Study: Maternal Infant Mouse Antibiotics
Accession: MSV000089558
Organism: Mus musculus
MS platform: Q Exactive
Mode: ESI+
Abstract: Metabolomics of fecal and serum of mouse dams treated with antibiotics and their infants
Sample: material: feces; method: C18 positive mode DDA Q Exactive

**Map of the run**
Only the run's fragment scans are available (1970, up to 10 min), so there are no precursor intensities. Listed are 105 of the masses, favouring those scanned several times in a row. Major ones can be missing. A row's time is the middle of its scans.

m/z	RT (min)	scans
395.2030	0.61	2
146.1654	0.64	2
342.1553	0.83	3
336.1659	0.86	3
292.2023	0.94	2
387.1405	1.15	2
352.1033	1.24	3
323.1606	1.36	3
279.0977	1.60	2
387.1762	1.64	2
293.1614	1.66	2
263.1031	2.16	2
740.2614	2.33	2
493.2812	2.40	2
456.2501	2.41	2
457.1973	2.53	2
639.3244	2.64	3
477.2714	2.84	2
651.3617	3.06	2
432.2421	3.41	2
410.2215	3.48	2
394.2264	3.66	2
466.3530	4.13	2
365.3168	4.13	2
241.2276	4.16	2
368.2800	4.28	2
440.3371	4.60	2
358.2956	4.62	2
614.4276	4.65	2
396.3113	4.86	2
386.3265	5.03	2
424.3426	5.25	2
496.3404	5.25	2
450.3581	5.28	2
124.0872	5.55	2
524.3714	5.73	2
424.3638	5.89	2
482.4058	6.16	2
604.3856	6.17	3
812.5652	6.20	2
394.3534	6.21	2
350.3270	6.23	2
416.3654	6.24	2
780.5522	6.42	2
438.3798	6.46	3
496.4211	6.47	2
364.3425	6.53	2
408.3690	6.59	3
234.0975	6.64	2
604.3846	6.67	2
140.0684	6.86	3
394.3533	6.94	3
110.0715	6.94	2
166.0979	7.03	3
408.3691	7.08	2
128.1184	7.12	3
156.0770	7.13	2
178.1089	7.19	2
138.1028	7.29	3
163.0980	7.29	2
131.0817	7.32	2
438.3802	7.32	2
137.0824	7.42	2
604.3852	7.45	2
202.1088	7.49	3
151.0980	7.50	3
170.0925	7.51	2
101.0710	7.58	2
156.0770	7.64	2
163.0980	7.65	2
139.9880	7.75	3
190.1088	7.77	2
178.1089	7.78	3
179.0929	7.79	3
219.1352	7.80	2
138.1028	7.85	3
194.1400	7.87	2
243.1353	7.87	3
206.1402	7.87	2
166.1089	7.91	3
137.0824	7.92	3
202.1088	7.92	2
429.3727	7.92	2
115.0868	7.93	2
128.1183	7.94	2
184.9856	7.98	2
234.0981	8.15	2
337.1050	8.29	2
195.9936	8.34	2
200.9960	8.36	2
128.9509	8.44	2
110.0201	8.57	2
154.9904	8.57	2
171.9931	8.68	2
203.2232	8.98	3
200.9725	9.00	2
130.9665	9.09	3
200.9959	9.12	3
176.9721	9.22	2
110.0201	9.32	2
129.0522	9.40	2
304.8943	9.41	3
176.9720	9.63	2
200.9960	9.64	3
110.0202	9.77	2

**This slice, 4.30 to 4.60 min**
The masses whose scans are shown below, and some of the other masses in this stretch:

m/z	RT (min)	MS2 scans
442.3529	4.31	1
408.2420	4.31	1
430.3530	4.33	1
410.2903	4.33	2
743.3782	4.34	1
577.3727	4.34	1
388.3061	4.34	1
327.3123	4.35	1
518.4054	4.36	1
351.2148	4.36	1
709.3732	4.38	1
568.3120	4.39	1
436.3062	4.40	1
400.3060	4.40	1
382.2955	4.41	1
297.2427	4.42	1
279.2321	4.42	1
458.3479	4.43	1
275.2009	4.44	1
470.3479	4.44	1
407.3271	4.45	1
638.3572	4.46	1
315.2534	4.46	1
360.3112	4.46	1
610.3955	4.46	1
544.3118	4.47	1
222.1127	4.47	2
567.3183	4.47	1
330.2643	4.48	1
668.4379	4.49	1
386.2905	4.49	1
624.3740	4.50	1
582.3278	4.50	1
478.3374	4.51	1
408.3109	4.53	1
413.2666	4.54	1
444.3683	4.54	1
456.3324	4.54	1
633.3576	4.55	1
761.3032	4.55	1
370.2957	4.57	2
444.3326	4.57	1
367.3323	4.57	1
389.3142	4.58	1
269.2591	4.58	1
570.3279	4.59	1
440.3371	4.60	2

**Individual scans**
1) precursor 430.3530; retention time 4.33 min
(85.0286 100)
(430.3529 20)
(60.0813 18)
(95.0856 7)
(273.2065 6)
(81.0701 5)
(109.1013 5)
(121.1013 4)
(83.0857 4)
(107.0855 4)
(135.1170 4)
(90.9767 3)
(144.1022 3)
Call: CAR 17:0;O, C24H47NO5, [M+H]+; acylcarnitine by its class-specific fragments. Only the carbons, unsaturation and extra oxygens of the chain are known.
Peaks: 60.0813 C3H10N+; 81.0701 C6H9+; 85.0286 C4H5O2+; 95.0856 C7H11+; 109.1013 C8H13+; 121.1013 C9H13+; 273.2065 C15H29O4+ (C9H19NO lost); 430.3529 C24H48NO5+ (precursor)

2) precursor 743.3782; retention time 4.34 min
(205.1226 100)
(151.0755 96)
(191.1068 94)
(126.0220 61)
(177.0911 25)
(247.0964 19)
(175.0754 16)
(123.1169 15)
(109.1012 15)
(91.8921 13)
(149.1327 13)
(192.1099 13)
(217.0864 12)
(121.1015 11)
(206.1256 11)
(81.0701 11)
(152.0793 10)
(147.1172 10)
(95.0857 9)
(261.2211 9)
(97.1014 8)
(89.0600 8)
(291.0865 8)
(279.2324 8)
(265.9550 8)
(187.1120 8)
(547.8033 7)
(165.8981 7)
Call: Low-mass fragments fit 151.0755 C9H11O2+, 149.1327 C11H17+, 147.1172 C11H15+, 123.1169 C9H15+, 121.1015 C9H13+, 109.1012 C8H13+, 97.1014 C7H13+, 95.0857 C7H11+, 89.0600 C4H9O2+, 81.0701 C6H9+.

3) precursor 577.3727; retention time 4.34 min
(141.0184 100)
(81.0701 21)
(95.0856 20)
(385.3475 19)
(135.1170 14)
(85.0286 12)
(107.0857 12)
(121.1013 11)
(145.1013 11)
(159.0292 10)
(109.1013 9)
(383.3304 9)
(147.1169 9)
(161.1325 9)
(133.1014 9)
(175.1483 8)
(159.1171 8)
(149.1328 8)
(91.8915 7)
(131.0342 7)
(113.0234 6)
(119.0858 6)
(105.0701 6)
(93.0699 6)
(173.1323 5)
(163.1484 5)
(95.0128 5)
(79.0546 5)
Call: Ion C33H53O8+, likely [M+H]+ of C33H52O8; structure open. Class: Steroids and steroid derivatives.
Peaks: 79.0546 C6H7+; 81.0701 C6H9+; 85.0286 C4H5O2+; 93.0699 C7H9+; 95.0128 C5H3O2+; 95.0856 C7H11+; 105.0701 C8H9+; 107.0857 C8H11+; 109.1013 C8H13+; 113.0234 C5H5O3+; 119.0858 C9H11+; 121.1013 C9H13+; 131.0342 C5H7O4+; 133.1014 C10H13+; 135.1170 C10H15+; 141.0184 C6H5O4+; 145.1013 C11H13+; 147.1169 C11H15+; 149.1328 C11H17+; 159.0292 C6H7O5+; 159.1171 C12H15+; 161.1325 C12H17+; 163.1484 C12H19+; 173.1323 C13H17+; 175.1483 C13H19+; 383.3304 C27H43O+ (C6H10O7 lost); 385.3475 C27H45O+ (C6H8O7 lost)
Structure candidates for C33H52O8 [M+H]+, most likely first: 0.20 calcidiol 3-O-(beta-glucuronide), C=C1CCC(OC2OC(C(=O)O)C(O)C(O)C2O)CC1=CC=C1CCCC2(C)C1CCC2C(C)CCCC(C)(C)O; 0.04 calcidiol 25-O-(beta-glucuronide), C=C1CCC(O)CC1=CC=C1CCCC2(C)C1CCC2C(C)CCCC(C)(C)OC1OC(C(=O)O)C(O)C(O)C1O; 0.03 CC(CCCC(C)C1CCC2C3=CCC4CC(=O)CCC4(C)C3CCC21C)COC1OC(C(=O)O)C(O)C(O)C1O (in silico); 0.73 something else

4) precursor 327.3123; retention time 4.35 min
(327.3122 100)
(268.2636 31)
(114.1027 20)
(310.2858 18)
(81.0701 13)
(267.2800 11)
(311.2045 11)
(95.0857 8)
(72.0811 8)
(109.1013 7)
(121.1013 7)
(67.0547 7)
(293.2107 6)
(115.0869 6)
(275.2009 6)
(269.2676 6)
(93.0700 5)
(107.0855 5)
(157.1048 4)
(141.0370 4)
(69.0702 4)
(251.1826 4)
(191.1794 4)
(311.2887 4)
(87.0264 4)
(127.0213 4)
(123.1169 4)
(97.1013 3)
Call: Ion C18H39N4O+, likely [M+H]+ of C18H38N4O; structure open.
Peaks: 67.0547 C5H7+; 69.0702 C5H9+; 72.0811 C4H10N+; 81.0701 C6H9+; 93.0700 C7H9+; 95.0857 C7H11+; 97.1013 C7H13+; 107.0855 C8H11+; 109.1013 C8H13+; 114.1027 C5H12N3+; 115.0869 C5H11N2O+; 121.1013 C9H13+; 123.1169 C9H15+; 267.2800 C17H35N2+ (CH4N2O lost); 268.2636 C17H34NO+ (CH5N3 lost); 310.2858 C18H36N3O+ (NH3 lost); 327.3122 C18H39N4O+ (precursor)

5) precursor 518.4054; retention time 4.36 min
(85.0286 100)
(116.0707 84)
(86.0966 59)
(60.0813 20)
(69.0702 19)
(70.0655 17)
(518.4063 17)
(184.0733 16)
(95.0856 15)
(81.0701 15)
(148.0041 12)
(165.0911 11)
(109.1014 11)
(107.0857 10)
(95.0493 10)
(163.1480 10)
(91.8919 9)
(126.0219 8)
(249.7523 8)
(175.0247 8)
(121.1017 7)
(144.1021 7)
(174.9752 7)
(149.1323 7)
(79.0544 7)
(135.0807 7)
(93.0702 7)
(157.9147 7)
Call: Best ion formula, uncertain: C28H56NO7+. This spectrum alone may not be enough to confirm it.
Peaks: 69.0702 C5H9+; 79.0544 C6H7+; 81.0701 C6H9+; 85.0286 C4H5O2+; 93.0702 C7H9+; 95.0493 C6H7O+; 95.0856 C7H11+; 107.0857 C8H11+; 109.1014 C8H13+; 121.1017 C9H13+; 135.0807 C9H11O+; 149.1323 C11H17+; 163.1480 C12H19+; 165.0911 C10H13O2+; 175.0247 C6H7O6+; 518.4063 C28H56NO7+ (precursor)

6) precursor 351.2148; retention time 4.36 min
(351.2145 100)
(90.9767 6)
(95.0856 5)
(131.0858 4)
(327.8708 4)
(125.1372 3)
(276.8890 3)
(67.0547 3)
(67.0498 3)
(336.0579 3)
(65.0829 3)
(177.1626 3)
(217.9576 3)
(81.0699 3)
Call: Composition C18H32NaO5+; not identified further. Another ion of the same compound would help confirm this.

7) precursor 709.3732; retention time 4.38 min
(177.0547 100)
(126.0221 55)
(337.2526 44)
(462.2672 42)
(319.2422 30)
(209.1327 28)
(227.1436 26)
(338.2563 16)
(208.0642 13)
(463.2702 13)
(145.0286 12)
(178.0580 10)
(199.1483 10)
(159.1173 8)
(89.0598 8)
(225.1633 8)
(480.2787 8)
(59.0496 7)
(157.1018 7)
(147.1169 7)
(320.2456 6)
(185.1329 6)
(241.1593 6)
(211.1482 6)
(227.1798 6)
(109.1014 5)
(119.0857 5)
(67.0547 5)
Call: Ion C36H57N2O10S+, likely [M+NH4]+ of C36H53NO10S; structure open.
Peaks: 59.0496 C3H7O+; 67.0547 C5H7+; 109.1014 C8H13+; 119.0857 C9H11+; 126.0221 C2H8NO3S+; 145.0286 C9H5O2+; 147.1169 C11H15+; 157.1018 C12H13+; 159.1173 C12H15+; 177.0547 C10H9O3+; 185.1329 C14H17+; 199.1483 C15H19+; 208.0642 C7H14NO4S+; 211.1482 C16H19+; 225.1633 C17H21+; 227.1436 C16H19O+; 227.1798 C17H23+; 241.1593 C17H21O+; 462.2672 C26H40NO4S+; 480.2787 C26H42NO5S+

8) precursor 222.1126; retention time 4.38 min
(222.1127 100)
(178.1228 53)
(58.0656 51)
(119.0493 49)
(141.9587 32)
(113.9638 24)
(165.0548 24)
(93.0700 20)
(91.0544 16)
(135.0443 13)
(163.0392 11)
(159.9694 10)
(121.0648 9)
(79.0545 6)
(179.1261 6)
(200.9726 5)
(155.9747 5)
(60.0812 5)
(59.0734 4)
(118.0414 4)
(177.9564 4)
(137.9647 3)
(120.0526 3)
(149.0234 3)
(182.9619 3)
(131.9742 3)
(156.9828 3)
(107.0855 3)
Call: Composition C12H16NO3+; not identified further.
Peaks: 58.0656 C3H8N+ (C9H8O3 lost); 60.0812 C3H10N+ (C9H6O3 lost); 79.0545 C6H7+ (C6H9NO3 lost); 91.0544 C7H7+ (C5H9NO3 lost); 93.0700 C7H9+ (C5H7NO3 lost); 107.0855 C8H11+ (C4H5NO3 lost); 119.0493 C8H7O+ (C4H9NO2 lost); 121.0648 C8H9O+ (C4H7NO2 lost); 135.0443 C8H7O2+ (C4H9NO lost); 149.0234 C8H5O3+ (C4H11N lost); 163.0392 C9H7O3+ (C3H9N lost); 165.0548 C9H9O3+ (C3H7N lost); 178.1228 C11H16NO+ (CO2 lost); 222.1127 C12H16NO3+ (precursor)

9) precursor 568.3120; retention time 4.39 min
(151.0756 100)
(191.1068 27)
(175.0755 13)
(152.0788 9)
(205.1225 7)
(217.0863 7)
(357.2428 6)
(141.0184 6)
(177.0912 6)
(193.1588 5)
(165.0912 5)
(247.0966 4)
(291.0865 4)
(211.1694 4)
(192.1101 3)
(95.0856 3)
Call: Ion C29H46NO10+, likely [M+NH4]+ of C29H42O10; structure open.
Peaks: 141.0184 C6H5O4+; 151.0756 C9H11O2+; 165.0912 C10H13O2+; 175.0755 C11H11O2+; 177.0912 C11H13O2+; 191.1068 C12H15O2+; 193.1588 C13H21O+; 205.1225 C13H17O2+; 211.1694 C13H23O2+; 217.0863 C13H13O3+; 247.0966 C14H15O4+; 291.0865 C15H15O6+; 357.2428 C23H33O3+

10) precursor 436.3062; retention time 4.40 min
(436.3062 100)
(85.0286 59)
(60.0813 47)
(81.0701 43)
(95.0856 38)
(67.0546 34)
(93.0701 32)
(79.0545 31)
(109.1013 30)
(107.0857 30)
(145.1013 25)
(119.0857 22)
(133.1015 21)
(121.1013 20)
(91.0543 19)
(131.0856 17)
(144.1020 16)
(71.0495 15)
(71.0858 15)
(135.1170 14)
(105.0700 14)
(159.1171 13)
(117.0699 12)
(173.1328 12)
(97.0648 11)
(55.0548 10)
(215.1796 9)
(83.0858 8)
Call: Fragments are those of a acylcarnitine. Mass fits CAR 18:4;O, C25H41NO5, as [M+H]+.
Peaks: 55.0548 C4H7+; 60.0813 C3H10N+; 67.0546 C5H7+; 71.0495 C4H7O+; 71.0858 C5H11+; 79.0545 C6H7+; 81.0701 C6H9+; 83.0858 C6H11+; 85.0286 C4H5O2+; 91.0543 C7H7+; 93.0701 C7H9+; 95.0856 C7H11+; 97.0648 C6H9O+; 105.0700 C8H9+; 107.0857 C8H11+; 109.1013 C8H13+; 117.0699 C9H9+; 119.0857 C9H11+; 121.1013 C9H13+; 131.0856 C10H11+; 133.1015 C10H13+; 135.1170 C10H15+; 144.1020 C7H14NO2+; 145.1013 C11H13+; 159.1171 C12H15+; 173.1328 C13H17+; 215.1796 C16H23+; 436.3062 C25H42NO5+ (precursor)

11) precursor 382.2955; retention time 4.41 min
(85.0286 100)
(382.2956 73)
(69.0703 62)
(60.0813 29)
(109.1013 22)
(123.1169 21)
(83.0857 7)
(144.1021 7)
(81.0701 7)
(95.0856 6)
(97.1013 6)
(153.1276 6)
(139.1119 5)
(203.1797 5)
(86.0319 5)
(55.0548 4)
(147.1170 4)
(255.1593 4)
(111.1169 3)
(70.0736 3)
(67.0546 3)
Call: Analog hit: CAR 18:2 | [M+H]+ | delta -42.0470 | -C3H6. (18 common, 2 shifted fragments) Ion C22H40NO4+, neutral C22H39NO4. Likely change: C3H6 fewer (shorter chain). The link is tentative.
Peaks: 55.0548 C4H7+; 60.0813 C3H10N+; 67.0546 C5H7+; 69.0703 C5H9+; 81.0701 C6H9+; 83.0857 C6H11+; 85.0286 C4H5O2+; 95.0856 C7H11+; 97.1013 C7H13+; 109.1013 C8H13+; 111.1169 C8H15+; 123.1169 C9H15+; 144.1021 C7H14NO2+; 147.1170 C11H15+; 203.1797 C15H23+ (C7H17NO4 lost); 382.2956 C22H40NO4+ (precursor)

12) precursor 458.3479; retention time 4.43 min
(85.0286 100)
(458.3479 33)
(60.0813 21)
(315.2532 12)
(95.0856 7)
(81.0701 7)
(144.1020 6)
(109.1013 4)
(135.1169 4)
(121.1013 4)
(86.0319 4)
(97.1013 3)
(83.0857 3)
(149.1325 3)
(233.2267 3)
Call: Fragments are those of a acylcarnitine. Mass fits CAR 18:1;O2, C25H47NO6, as [M+H]+.
Peaks: 60.0813 C3H10N+; 81.0701 C6H9+; 85.0286 C4H5O2+; 95.0856 C7H11+; 109.1013 C8H13+; 135.1169 C10H15+; 144.1020 C7H14NO2+; 315.2532 C18H35O4+ (C7H13NO2 lost); 458.3479 C25H48NO6+ (precursor)

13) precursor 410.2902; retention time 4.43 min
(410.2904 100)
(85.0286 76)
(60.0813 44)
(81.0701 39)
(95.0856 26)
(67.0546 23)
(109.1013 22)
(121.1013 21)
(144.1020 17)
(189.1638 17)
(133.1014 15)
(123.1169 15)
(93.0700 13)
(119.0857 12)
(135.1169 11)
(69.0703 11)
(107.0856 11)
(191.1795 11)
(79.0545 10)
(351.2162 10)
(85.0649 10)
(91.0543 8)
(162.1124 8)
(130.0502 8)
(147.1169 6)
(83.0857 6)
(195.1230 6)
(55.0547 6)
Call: CAR 16:3;O, C23H39NO5, [M+H]+; acylcarnitine by its class-specific fragments.
Peaks: 55.0547 C4H7+; 60.0813 C3H10N+; 67.0546 C5H7+; 69.0703 C5H9+; 79.0545 C6H7+; 81.0701 C6H9+; 83.0857 C6H11+; 85.0286 C4H5O2+; 85.0649 C5H9O+; 91.0543 C7H7+; 93.0700 C7H9+; 95.0856 C7H11+; 107.0856 C8H11+; 109.1013 C8H13+; 119.0857 C9H11+; 121.1013 C9H13+; 123.1169 C9H15+; 130.0502 C5H8NO3+; 133.1014 C10H13+; 135.1169 C10H15+; 144.1020 C7H14NO2+; 147.1169 C11H15+; 162.1124 C7H16NO3+; 189.1638 C14H21+; 191.1795 C14H23+; 195.1230 C8H19O5+; 351.2162 C20H31O5+ (C3H9N lost); 410.2904 C23H40NO5+ (precursor)

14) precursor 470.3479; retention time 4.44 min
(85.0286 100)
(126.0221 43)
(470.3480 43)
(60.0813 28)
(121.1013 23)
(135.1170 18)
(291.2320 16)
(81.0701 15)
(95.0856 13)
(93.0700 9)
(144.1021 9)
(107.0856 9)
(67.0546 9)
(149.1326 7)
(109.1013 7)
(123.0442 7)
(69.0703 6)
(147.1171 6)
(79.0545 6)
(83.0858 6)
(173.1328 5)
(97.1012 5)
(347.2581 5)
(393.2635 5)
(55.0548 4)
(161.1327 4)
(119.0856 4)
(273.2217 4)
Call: acylcarnitine; CAR 19:2;O2; C26H47NO6; [M+H]+.
Peaks: 55.0548 C4H7+; 60.0813 C3H10N+; 67.0546 C5H7+; 69.0703 C5H9+; 79.0545 C6H7+; 81.0701 C6H9+; 83.0858 C6H11+; 85.0286 C4H5O2+; 93.0700 C7H9+; 95.0856 C7H11+; 97.1012 C7H13+; 107.0856 C8H11+; 109.1013 C8H13+; 121.1013 C9H13+; 123.0442 C7H7O2+; 135.1170 C10H15+; 144.1021 C7H14NO2+; 147.1171 C11H15+; 149.1326 C11H17+; 173.1328 C13H17+; 291.2320 C19H31O2+ (C7H17NO4 lost); 393.2635 C23H37O5+; 470.3480 C26H48NO6+ (precursor)

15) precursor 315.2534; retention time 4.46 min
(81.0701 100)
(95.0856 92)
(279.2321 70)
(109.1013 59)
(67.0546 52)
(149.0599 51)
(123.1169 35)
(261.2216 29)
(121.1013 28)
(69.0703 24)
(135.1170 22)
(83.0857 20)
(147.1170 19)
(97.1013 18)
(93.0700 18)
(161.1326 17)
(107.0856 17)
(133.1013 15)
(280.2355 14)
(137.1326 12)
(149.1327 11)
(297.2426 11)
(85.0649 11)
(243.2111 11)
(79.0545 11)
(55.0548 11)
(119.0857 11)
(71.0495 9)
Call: Ion C18H35O4+, likely [M+H]+ of C18H34O4; structure open.
Peaks: 55.0548 C4H7+; 67.0546 C5H7+; 69.0703 C5H9+; 71.0495 C4H7O+; 79.0545 C6H7+; 81.0701 C6H9+; 83.0857 C6H11+; 85.0649 C5H9O+; 93.0700 C7H9+; 95.0856 C7H11+; 97.1013 C7H13+; 107.0856 C8H11+; 109.1013 C8H13+; 119.0857 C9H11+; 121.1013 C9H13+; 123.1169 C9H15+ (C9H20O4 lost); 133.1013 C10H13+; 135.1170 C10H15+; 137.1326 C10H17+ (C8H18O4 lost); 147.1170 C11H15+; 149.1327 C11H17+; 161.1326 C12H17+; 243.2111 C18H27+; 261.2216 C18H29O+ (3 H2O lost); 279.2321 C18H31O2+ (2 H2O lost); 297.2426 C18H33O3+ (H2O lost)
Structure candidates for C18H34O4 [M+H]+, most likely first: 0.10 18-hydroxy-(9,10)-epoxy-octadecanoate, O=C(O)CCCCCCCC1OC1CCCCCCCCO; 0.90 something else

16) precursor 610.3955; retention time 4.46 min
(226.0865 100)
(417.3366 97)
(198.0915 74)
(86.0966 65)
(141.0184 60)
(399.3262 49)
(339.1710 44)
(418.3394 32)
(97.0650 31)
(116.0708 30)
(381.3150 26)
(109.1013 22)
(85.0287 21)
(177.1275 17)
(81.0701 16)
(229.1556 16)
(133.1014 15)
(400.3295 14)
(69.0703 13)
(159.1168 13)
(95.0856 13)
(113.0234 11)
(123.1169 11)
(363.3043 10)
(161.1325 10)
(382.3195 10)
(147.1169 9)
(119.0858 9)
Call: Composition C33H56NO9+; not identified further.
Peaks: 69.0703 C5H9+; 81.0701 C6H9+; 85.0287 C4H5O2+; 95.0856 C7H11+; 97.0650 C6H9O+; 109.1013 C8H13+; 113.0234 C5H5O3+; 119.0858 C9H11+; 123.1169 C9H15+; 133.1014 C10H13+; 141.0184 C6H5O4+; 147.1169 C11H15+; 159.1168 C12H15+; 161.1325 C12H17+; 177.1275 C12H17O+; 198.0915 C13H12NO+; 226.0865 C14H12NO2+; 381.3150 C27H41O+; 399.3262 C27H43O2+; 417.3366 C27H45O3+ (C6H11NO6 lost)

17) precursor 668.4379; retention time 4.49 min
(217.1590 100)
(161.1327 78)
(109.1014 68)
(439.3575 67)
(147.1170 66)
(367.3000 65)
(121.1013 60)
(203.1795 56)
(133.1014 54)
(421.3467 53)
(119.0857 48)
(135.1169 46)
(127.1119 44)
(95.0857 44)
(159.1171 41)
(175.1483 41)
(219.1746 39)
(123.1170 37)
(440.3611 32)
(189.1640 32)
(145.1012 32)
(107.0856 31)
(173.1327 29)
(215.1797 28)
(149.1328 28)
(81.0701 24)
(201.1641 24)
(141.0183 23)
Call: Ion C36H62NO10+, likely [M+NH4]+ of C36H58O10; structure open.
Peaks: 81.0701 C6H9+; 95.0857 C7H11+; 107.0856 C8H11+; 109.1014 C8H13+; 119.0857 C9H11+; 121.1013 C9H13+; 123.1170 C9H15+; 127.1119 C8H15O+; 133.1014 C10H13+; 135.1169 C10H15+; 141.0183 C6H5O4+; 145.1012 C11H13+; 147.1170 C11H15+; 149.1328 C11H17+; 159.1171 C12H15+; 161.1327 C12H17+; 173.1327 C13H17+; 175.1483 C13H19+; 189.1640 C14H21+; 201.1641 C15H21+; 203.1795 C15H23+; 215.1797 C16H23+; 217.1590 C15H21O+; 219.1746 C15H23O+; 367.3000 C26H39O+; 439.3575 C30H47O2+

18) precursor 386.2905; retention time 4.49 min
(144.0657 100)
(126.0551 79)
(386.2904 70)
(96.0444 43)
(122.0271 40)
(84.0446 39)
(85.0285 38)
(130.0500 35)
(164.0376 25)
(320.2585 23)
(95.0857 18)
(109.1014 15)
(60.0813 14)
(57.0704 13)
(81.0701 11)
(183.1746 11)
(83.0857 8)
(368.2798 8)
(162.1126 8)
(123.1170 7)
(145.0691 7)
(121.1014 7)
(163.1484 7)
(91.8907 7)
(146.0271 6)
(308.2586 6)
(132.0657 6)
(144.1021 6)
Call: Best ion formula, uncertain: C21H40NO5+.
Peaks: 57.0704 C4H9+; 60.0813 C3H10N+; 81.0701 C6H9+; 83.0857 C6H11+; 84.0446 C4H6NO+; 85.0285 C4H5O2+; 95.0857 C7H11+; 96.0444 C5H6NO+; 109.1014 C8H13+; 121.1014 C9H13+; 123.1170 C9H15+; 126.0551 C6H8NO2+; 130.0500 C5H8NO3+; 132.0657 C5H10NO3+; 144.0657 C6H10NO3+; 144.1021 C7H14NO2+; 162.1126 C7H16NO3+; 163.1484 C12H19+; 183.1746 C12H23O+; 308.2586 C19H34NO2+ (C2H6O3 lost); 320.2585 C20H34NO2+; 368.2798 C21H38NO4+ (H2O lost); 386.2904 C21H40NO5+ (precursor)

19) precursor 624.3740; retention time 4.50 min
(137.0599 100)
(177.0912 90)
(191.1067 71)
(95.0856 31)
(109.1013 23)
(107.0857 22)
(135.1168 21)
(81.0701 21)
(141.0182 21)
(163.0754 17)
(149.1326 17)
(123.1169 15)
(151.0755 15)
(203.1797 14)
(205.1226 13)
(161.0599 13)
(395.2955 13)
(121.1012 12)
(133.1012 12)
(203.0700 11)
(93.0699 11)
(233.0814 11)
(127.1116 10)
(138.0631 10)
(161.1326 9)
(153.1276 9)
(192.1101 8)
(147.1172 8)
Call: Low-mass fragments fit 161.1326 C12H17+, 153.1276 C10H17O+, 151.0755 C9H11O2+, 149.1326 C11H17+, 147.1172 C11H15+, 141.0182 C6H5O4+, 137.0599 C8H9O2+, 135.1168 C10H15+, 133.1012 C10H13+, 127.1116 C8H15O+, 123.1169 C9H15+, 121.1012 C9H13+, 109.1013 C8H13+, 107.0857 C8H11+, 95.0856 C7H11+, 93.0699 C7H9+, 81.0701 C6H9+. Ranked ion formulas (unconfirmed): C33H54NO10+, score 0.36. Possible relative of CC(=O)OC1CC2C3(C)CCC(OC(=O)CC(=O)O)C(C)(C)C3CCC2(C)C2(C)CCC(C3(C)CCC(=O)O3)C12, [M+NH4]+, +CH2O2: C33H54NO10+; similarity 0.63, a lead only.

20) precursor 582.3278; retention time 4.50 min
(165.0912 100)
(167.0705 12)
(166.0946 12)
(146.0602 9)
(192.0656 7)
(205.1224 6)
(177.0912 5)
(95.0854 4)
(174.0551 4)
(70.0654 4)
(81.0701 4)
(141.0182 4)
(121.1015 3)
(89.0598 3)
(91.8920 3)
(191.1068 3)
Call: Low-mass fragments fit 167.0705 C9H11O3+, 165.0912 C10H13O2+.

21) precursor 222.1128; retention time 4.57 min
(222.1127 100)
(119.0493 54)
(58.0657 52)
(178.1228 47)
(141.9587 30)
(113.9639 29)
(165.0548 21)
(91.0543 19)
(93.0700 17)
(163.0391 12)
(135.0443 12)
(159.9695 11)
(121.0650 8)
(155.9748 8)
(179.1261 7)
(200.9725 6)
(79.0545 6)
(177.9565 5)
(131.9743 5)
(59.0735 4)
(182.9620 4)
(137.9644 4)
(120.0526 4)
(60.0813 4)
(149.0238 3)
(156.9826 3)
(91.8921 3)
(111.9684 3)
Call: Composition C12H16NO3+; not identified further.
Peaks: 58.0657 C3H8N+ (C9H8O3 lost); 60.0813 C3H10N+ (C9H6O3 lost); 79.0545 C6H7+ (C6H9NO3 lost); 91.0543 C7H7+ (C5H9NO3 lost); 93.0700 C7H9+ (C5H7NO3 lost); 119.0493 C8H7O+ (C4H9NO2 lost); 121.0650 C8H9O+ (C4H7NO2 lost); 135.0443 C8H7O2+ (C4H9NO lost); 149.0238 C8H5O3+ (C4H11N lost); 163.0391 C9H7O3+ (C3H9N lost); 165.0548 C9H9O3+ (C3H7N lost); 178.1228 C11H16NO+ (CO2 lost); 222.1127 C12H16NO3+ (precursor)

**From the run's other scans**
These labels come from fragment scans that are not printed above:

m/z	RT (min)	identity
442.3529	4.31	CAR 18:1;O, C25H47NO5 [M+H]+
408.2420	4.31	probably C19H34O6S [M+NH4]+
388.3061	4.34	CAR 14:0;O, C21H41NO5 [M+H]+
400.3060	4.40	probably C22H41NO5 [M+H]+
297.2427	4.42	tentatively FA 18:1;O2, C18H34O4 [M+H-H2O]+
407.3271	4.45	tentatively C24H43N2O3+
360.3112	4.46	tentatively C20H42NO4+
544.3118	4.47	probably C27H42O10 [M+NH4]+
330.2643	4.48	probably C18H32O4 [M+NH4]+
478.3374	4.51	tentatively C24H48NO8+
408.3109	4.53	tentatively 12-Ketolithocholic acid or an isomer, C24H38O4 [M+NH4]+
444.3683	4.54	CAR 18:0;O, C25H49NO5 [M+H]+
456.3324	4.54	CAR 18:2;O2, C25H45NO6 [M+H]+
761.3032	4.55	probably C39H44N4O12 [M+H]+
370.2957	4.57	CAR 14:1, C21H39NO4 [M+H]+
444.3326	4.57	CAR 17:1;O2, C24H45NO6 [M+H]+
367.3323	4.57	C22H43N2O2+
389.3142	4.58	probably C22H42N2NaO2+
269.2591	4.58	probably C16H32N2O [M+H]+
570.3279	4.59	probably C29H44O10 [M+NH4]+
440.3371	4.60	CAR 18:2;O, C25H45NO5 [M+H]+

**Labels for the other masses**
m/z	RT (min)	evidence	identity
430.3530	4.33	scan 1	CAR 17:0;O, C24H47NO5 [M+H]+
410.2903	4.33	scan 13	CAR 16:3;O, C23H39NO5 [M+H]+
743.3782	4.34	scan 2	no label
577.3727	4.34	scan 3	probably C33H52O8 [M+H]+
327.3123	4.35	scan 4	probably C18H38N4O [M+H]+
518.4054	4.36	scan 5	tentatively C28H56NO7+
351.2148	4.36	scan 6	probably C18H32NaO5+
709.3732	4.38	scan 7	probably C36H53NO10S [M+NH4]+
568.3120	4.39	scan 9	probably C29H42O10 [M+NH4]+
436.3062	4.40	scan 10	CAR 18:4;O, C25H41NO5 [M+H]+
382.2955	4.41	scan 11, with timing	probably [M+H-H2O]+ of the molecule that gives 400.3060 (C22H41NO5)
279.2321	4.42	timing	probably [M+H-2H2O]+ of the molecule that gives 297.2427 (tentatively FA 18:1;O2)
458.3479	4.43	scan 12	CAR 18:1;O2, C25H47NO6 [M+H]+
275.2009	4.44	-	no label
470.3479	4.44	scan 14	CAR 19:2;O2, C26H47NO6 [M+H]+
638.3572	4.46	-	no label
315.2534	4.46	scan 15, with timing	probably [M+H]+ of the molecule that gives 297.2427 (tentatively FA 18:1;O2)
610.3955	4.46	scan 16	C33H56NO9+
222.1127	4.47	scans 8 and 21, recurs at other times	C12H16NO3+ (perhaps background, or a peak's tail)
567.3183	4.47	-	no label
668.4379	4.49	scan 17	probably C36H58O10 [M+NH4]+
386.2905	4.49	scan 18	tentatively C21H40NO5+
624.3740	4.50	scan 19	no label
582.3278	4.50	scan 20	no label
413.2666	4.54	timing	probably [M+Na]+ of the molecule that gives 408.3109 (tentatively 12-Ketolithocholic acid or an isomer)
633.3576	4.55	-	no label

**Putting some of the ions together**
- At 4.40 min, 2 masses probably come from one molecule, C22H41NO5: 400.3060 [M+H]+ and 382.2955 [M+H-H2O]+.
- At 4.42 min, 3 masses probably come from one molecule, tentatively FA 18:1;O2 (C18H34O4): 297.2427 [M+H-H2O]+, 315.2534 [M+H]+ and 279.2321 [M+H-2H2O]+.
- At 4.53 min, 2 masses probably come from one molecule, tentatively 12-Ketolithocholic acid or an isomer (C24H38O4): 408.3109 [M+NH4]+ and 413.2666 [M+Na]+.